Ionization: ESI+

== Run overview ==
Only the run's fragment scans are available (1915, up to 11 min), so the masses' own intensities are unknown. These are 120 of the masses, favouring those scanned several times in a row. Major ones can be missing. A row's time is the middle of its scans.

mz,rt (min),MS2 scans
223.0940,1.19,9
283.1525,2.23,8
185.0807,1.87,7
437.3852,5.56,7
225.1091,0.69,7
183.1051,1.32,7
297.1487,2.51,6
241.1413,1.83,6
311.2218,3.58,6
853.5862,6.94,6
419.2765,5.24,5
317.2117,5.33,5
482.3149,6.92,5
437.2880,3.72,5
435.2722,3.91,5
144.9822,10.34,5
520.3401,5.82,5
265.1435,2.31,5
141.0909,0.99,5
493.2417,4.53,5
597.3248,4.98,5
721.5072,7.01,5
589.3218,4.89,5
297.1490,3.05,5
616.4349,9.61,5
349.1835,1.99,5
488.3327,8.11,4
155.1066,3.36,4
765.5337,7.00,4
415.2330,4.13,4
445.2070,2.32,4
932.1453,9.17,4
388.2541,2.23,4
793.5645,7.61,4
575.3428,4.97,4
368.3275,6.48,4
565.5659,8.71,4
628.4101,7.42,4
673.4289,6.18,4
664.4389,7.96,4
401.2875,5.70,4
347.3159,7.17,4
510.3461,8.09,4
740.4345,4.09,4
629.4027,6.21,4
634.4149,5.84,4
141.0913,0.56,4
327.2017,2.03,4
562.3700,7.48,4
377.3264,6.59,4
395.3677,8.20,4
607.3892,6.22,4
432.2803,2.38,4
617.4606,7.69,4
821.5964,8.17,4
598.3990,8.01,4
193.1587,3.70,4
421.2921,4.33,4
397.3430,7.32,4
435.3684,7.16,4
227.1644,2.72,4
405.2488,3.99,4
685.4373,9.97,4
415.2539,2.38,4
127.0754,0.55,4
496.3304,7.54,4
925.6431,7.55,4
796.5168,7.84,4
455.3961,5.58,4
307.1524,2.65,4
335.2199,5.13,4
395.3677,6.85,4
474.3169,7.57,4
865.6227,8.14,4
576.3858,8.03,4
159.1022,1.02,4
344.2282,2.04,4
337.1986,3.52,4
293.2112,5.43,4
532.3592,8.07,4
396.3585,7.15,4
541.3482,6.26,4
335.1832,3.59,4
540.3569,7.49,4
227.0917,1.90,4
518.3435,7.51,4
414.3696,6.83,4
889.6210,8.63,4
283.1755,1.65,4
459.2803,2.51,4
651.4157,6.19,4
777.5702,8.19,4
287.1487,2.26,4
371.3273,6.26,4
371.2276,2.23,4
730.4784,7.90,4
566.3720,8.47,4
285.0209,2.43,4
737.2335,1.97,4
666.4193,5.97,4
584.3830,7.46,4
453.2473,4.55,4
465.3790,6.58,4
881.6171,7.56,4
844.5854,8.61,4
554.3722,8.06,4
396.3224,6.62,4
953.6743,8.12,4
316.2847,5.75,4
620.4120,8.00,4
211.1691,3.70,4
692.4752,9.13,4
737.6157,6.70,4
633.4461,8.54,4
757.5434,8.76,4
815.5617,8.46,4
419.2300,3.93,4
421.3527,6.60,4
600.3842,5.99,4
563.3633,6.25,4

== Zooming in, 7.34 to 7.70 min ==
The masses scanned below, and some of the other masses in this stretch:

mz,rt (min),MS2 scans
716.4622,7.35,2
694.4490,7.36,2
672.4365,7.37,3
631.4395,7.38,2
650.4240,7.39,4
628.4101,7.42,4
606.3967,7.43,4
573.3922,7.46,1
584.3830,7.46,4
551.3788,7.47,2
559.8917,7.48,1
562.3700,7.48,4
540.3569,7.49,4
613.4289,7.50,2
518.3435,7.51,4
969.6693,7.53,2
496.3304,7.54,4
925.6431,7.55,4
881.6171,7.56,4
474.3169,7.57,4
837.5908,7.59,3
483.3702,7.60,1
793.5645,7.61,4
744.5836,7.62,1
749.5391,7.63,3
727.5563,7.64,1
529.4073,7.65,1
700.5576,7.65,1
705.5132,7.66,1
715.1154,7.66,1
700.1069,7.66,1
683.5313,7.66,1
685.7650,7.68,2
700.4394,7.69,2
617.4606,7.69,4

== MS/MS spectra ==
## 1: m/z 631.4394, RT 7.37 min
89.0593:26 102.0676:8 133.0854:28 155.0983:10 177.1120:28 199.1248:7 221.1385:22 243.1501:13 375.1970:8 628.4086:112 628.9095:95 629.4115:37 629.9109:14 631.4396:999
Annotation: Ion formula probably C32H64NaO10+.

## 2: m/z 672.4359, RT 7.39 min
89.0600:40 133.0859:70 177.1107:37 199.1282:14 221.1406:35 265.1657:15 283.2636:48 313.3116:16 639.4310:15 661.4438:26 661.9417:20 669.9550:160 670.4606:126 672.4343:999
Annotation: By mass alone: 133.0859 C6H13O3+, 89.0600 C4H9O2+.

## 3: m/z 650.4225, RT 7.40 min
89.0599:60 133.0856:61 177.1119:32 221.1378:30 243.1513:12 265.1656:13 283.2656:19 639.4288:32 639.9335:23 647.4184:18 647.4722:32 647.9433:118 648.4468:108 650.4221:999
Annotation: By mass alone: 133.0856 C6H13O3+, 89.0599 C4H9O2+.

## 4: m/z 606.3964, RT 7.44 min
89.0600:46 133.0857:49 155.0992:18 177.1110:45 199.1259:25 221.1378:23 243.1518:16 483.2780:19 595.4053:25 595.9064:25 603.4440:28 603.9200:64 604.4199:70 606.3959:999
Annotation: By mass alone: 133.0857 C6H13O3+, 89.0600 C4H9O2+.

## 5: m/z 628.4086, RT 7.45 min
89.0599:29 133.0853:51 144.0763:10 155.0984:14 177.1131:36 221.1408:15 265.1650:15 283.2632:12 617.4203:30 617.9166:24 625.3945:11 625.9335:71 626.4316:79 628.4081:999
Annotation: Ion formula probably C30H62NO10S+. A better scan would help confirm this.

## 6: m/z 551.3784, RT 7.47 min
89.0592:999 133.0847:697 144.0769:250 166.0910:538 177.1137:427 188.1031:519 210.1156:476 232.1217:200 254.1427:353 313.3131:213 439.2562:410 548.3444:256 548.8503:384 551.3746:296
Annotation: By mass alone: 89.0592 C4H9O2+.

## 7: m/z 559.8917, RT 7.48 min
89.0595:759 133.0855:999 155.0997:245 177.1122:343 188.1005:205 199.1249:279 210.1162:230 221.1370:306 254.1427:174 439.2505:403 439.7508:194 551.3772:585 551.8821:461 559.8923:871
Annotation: By mass alone: 133.0855 C6H13O3+, 89.0595 C4H9O2+.

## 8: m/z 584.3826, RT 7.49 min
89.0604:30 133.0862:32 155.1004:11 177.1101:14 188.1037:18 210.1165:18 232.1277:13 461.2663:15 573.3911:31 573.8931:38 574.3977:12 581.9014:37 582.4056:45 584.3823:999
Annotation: By mass alone: 133.0862 C6H13O3+.

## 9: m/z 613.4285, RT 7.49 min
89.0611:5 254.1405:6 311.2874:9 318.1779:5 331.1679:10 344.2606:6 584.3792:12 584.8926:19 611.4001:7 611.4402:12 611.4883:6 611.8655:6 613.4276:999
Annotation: Composition C32H62NaO9+; not identified further. A better scan would help confirm this.

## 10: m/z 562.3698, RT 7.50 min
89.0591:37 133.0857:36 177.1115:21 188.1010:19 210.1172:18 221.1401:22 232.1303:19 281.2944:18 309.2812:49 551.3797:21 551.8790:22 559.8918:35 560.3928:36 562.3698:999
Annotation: By mass alone: 133.0857 C6H13O3+, 89.0591 C4H9O2+.

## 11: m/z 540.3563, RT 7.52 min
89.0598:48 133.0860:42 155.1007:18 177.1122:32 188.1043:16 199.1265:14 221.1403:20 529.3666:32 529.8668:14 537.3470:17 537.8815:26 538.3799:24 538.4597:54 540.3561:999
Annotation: By mass alone: 133.0860 C6H13O3+, 89.0598 C4H9O2+.

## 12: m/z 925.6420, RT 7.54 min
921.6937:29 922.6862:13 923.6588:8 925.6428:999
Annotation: Ion formula probably C46H94NaO16+. This ion alone may not settle the call.

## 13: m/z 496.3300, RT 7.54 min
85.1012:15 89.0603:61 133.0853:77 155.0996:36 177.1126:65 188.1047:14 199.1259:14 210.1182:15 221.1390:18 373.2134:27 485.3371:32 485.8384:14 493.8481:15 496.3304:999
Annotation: By mass alone: 89.0603 C4H9O2+, 85.1012 C6H13+.

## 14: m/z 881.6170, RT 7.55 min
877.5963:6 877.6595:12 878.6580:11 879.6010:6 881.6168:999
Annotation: Ion formula probably C44H90NaO15+. This ion alone may not settle the call.

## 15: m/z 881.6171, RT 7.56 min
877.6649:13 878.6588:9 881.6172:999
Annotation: Ion formula probably C44H90NaO15+. This ion alone may not settle the call.

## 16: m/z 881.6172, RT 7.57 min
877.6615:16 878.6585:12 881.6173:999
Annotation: Ion formula probably C44H90NaO15+. This ion alone may not settle the call.

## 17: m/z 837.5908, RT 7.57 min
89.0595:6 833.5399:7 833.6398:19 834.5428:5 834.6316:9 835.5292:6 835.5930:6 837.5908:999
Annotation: Ion formula probably C42H86NaO14+. This ion alone may not settle the call.

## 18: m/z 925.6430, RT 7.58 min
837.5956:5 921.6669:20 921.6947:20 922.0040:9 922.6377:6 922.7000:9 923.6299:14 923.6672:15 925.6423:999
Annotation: Ion formula probably C46H94NaO16+. This ion alone may not settle the call.

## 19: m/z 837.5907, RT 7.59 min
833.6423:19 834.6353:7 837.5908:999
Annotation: Ion formula probably C42H86NaO14+. This ion alone may not settle the call.

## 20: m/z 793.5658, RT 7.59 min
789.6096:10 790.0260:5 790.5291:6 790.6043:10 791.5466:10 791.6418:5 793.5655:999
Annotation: Ion formula probably C40H82NaO13+. This ion alone may not settle the call.

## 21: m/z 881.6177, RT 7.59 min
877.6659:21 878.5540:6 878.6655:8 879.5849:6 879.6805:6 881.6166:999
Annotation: Ion formula probably C44H90NaO15+. This ion alone may not settle the call.

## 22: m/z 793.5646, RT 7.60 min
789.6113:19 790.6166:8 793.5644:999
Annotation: Ion formula probably C40H82NaO13+. This ion alone may not settle the call.

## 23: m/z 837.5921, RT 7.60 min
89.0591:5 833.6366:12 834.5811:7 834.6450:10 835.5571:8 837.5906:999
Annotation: Ion formula probably C42H86NaO14+. This ion alone may not settle the call.

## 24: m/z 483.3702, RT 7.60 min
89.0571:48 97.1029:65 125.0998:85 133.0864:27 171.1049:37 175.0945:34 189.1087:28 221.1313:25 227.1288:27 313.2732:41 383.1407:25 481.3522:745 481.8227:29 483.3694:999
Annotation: Ion formula probably C28H51O6+. A better scan would help confirm this.

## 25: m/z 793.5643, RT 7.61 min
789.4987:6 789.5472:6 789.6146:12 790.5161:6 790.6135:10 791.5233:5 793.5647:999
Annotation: Composition C40H82NaO13+; not identified further. This ion alone may not settle the call.

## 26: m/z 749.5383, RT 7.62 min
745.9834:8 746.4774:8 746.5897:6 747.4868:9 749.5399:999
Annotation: Ion formula probably C38H78NaO12+. This ion alone may not settle the call.

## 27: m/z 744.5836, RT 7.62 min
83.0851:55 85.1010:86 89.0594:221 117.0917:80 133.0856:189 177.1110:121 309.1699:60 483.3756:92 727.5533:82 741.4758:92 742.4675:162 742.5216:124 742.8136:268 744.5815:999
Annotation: C38H82NO12+; most likely C38H78O12 as [M+NH4]+. No structure assigned. (p = 0.74).
Possible structures for C38H78O12 [M+NH4]+ (probability):
  CCCCCCCCCCCCCCCCOCCOCCOCCOCCOCCOCCOCCOCCOCCOCCOCCO, p=0.53
  something else, p=0.47
Fragment ions:
  83.0851 C6H11+
  85.1010 C6H13+
  89.0594 C4H9O2+
  117.0917 C6H13O2+
  133.0856 C6H13O3+
  177.1110 C8H17O4+
  309.1699 C17H25O5+
  727.5533 C38H79O12+ loss of NH3
  744.5815 C38H82NO12+ precursor

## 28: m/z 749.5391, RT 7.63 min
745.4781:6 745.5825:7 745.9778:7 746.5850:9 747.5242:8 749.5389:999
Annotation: Comes out with scan 27, and together they fit one molecule, C38H78O12, as [M+NH4]+ there and [M+Na]+ here. The ion is then C38H78NaO12+.

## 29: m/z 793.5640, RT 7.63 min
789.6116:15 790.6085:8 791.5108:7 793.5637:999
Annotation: Ion formula probably C40H82NaO13+. This ion alone may not settle the call.

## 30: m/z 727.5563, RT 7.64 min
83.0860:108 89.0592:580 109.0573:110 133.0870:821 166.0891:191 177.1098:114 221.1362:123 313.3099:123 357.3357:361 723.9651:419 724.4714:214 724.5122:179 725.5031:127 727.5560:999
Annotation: Appears at about the same time as scan 27, and the two masses fit one molecule, C38H78O12, as [M+NH4]+ there and [M+H]+ here. The ion is then C38H79O12+.

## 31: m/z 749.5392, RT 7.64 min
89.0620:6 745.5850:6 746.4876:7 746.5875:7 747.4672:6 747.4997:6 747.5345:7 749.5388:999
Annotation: Comes out with scan 27, and the two masses fit one molecule, C38H78O12, as [M+NH4]+ there and [M+Na]+ here. So this ion is probably C38H78NaO12+.

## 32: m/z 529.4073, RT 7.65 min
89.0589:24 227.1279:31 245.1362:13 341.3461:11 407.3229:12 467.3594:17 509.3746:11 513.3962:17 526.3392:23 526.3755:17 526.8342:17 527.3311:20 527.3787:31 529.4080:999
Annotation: By mass alone: 89.0589 C4H9O2+.

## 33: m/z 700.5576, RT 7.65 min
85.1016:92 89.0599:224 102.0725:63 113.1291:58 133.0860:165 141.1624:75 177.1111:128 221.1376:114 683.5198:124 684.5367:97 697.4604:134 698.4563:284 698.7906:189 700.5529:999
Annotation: Ion formula probably C36H78NO11+.

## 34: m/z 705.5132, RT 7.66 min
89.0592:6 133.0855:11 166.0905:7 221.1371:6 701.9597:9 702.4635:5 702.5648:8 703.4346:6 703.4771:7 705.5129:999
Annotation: Ion formula probably C36H74NaO11+. This ion alone may not settle the call.

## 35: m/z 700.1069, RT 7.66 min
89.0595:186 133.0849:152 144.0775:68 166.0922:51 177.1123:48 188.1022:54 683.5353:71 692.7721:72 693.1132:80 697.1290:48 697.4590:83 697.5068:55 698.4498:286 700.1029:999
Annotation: By mass alone: 89.0595 C4H9O2+.

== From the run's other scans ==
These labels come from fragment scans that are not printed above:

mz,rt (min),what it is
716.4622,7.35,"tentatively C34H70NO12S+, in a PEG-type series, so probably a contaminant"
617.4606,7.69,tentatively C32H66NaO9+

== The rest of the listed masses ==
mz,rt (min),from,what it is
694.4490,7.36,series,"likely a PEG-type polymer or detergent, one of a series with steps of C2H4O"
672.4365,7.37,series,"likely a PEG-type polymer or detergent, one of a series with steps of C2H4O"
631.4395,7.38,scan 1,tentatively C32H64NaO10+
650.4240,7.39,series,"likely a PEG-type polymer or detergent, one of a series with steps of C2H4O"
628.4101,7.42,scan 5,"tentatively C30H62NO10S+, in a PEG-type series, so probably a contaminant"
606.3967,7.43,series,"likely a PEG-type polymer or detergent, one of a series with steps of C2H4O"
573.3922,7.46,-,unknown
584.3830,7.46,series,"likely a PEG-type polymer or detergent, one of a series with steps of C2H4O"
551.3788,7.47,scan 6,unknown
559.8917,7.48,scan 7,unknown
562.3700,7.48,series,"likely a PEG-type polymer or detergent, one of a series with steps of C2H4O"
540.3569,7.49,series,"likely a PEG-type polymer or detergent, one of a series with steps of C2H4O"
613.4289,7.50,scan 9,probably C32H62NaO9+
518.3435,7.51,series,"likely a PEG-type polymer or detergent, one of a series with steps of C2H4O"
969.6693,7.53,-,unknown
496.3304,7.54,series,"likely a PEG-type polymer or detergent, one of a series with steps of C2H4O"
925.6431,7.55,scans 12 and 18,tentatively C46H94NaO16+
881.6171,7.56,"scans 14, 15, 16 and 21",tentatively C44H90NaO15+
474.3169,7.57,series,"likely a PEG-type polymer or detergent, one of a series with steps of C2H4O"
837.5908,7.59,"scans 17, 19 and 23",tentatively C42H86NaO14+
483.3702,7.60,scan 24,tentatively C28H51O6+
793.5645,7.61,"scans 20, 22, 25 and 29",tentatively C40H82NaO13+
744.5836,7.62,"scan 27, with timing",probably [M+NH4]+ of the molecule that gives 727.5563 (C38H78O12)
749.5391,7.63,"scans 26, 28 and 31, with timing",probably [M+Na]+ of the molecule that gives 727.5563 (C38H78O12)
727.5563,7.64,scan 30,probably C38H78O12 [M+H]+
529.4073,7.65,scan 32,unknown
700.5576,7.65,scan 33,tentatively C36H78NO11+
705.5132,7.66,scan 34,tentatively C36H74NaO11+
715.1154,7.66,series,"likely a PEG-type polymer or detergent, one of a series with steps of C2H4O"
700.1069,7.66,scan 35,unknown
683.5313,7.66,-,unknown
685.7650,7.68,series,"likely a PEG-type polymer or detergent, one of a series with steps of C2H4O"
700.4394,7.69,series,"likely a PEG-type polymer or detergent, one of a series with steps of C2H4O"

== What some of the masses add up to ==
- At 7.64 min, 3 masses probably come from one molecule, C38H78O12: 727.5563 [M+H]+, 749.5391 [M+Na]+ and 744.5836 [M+NH4]+.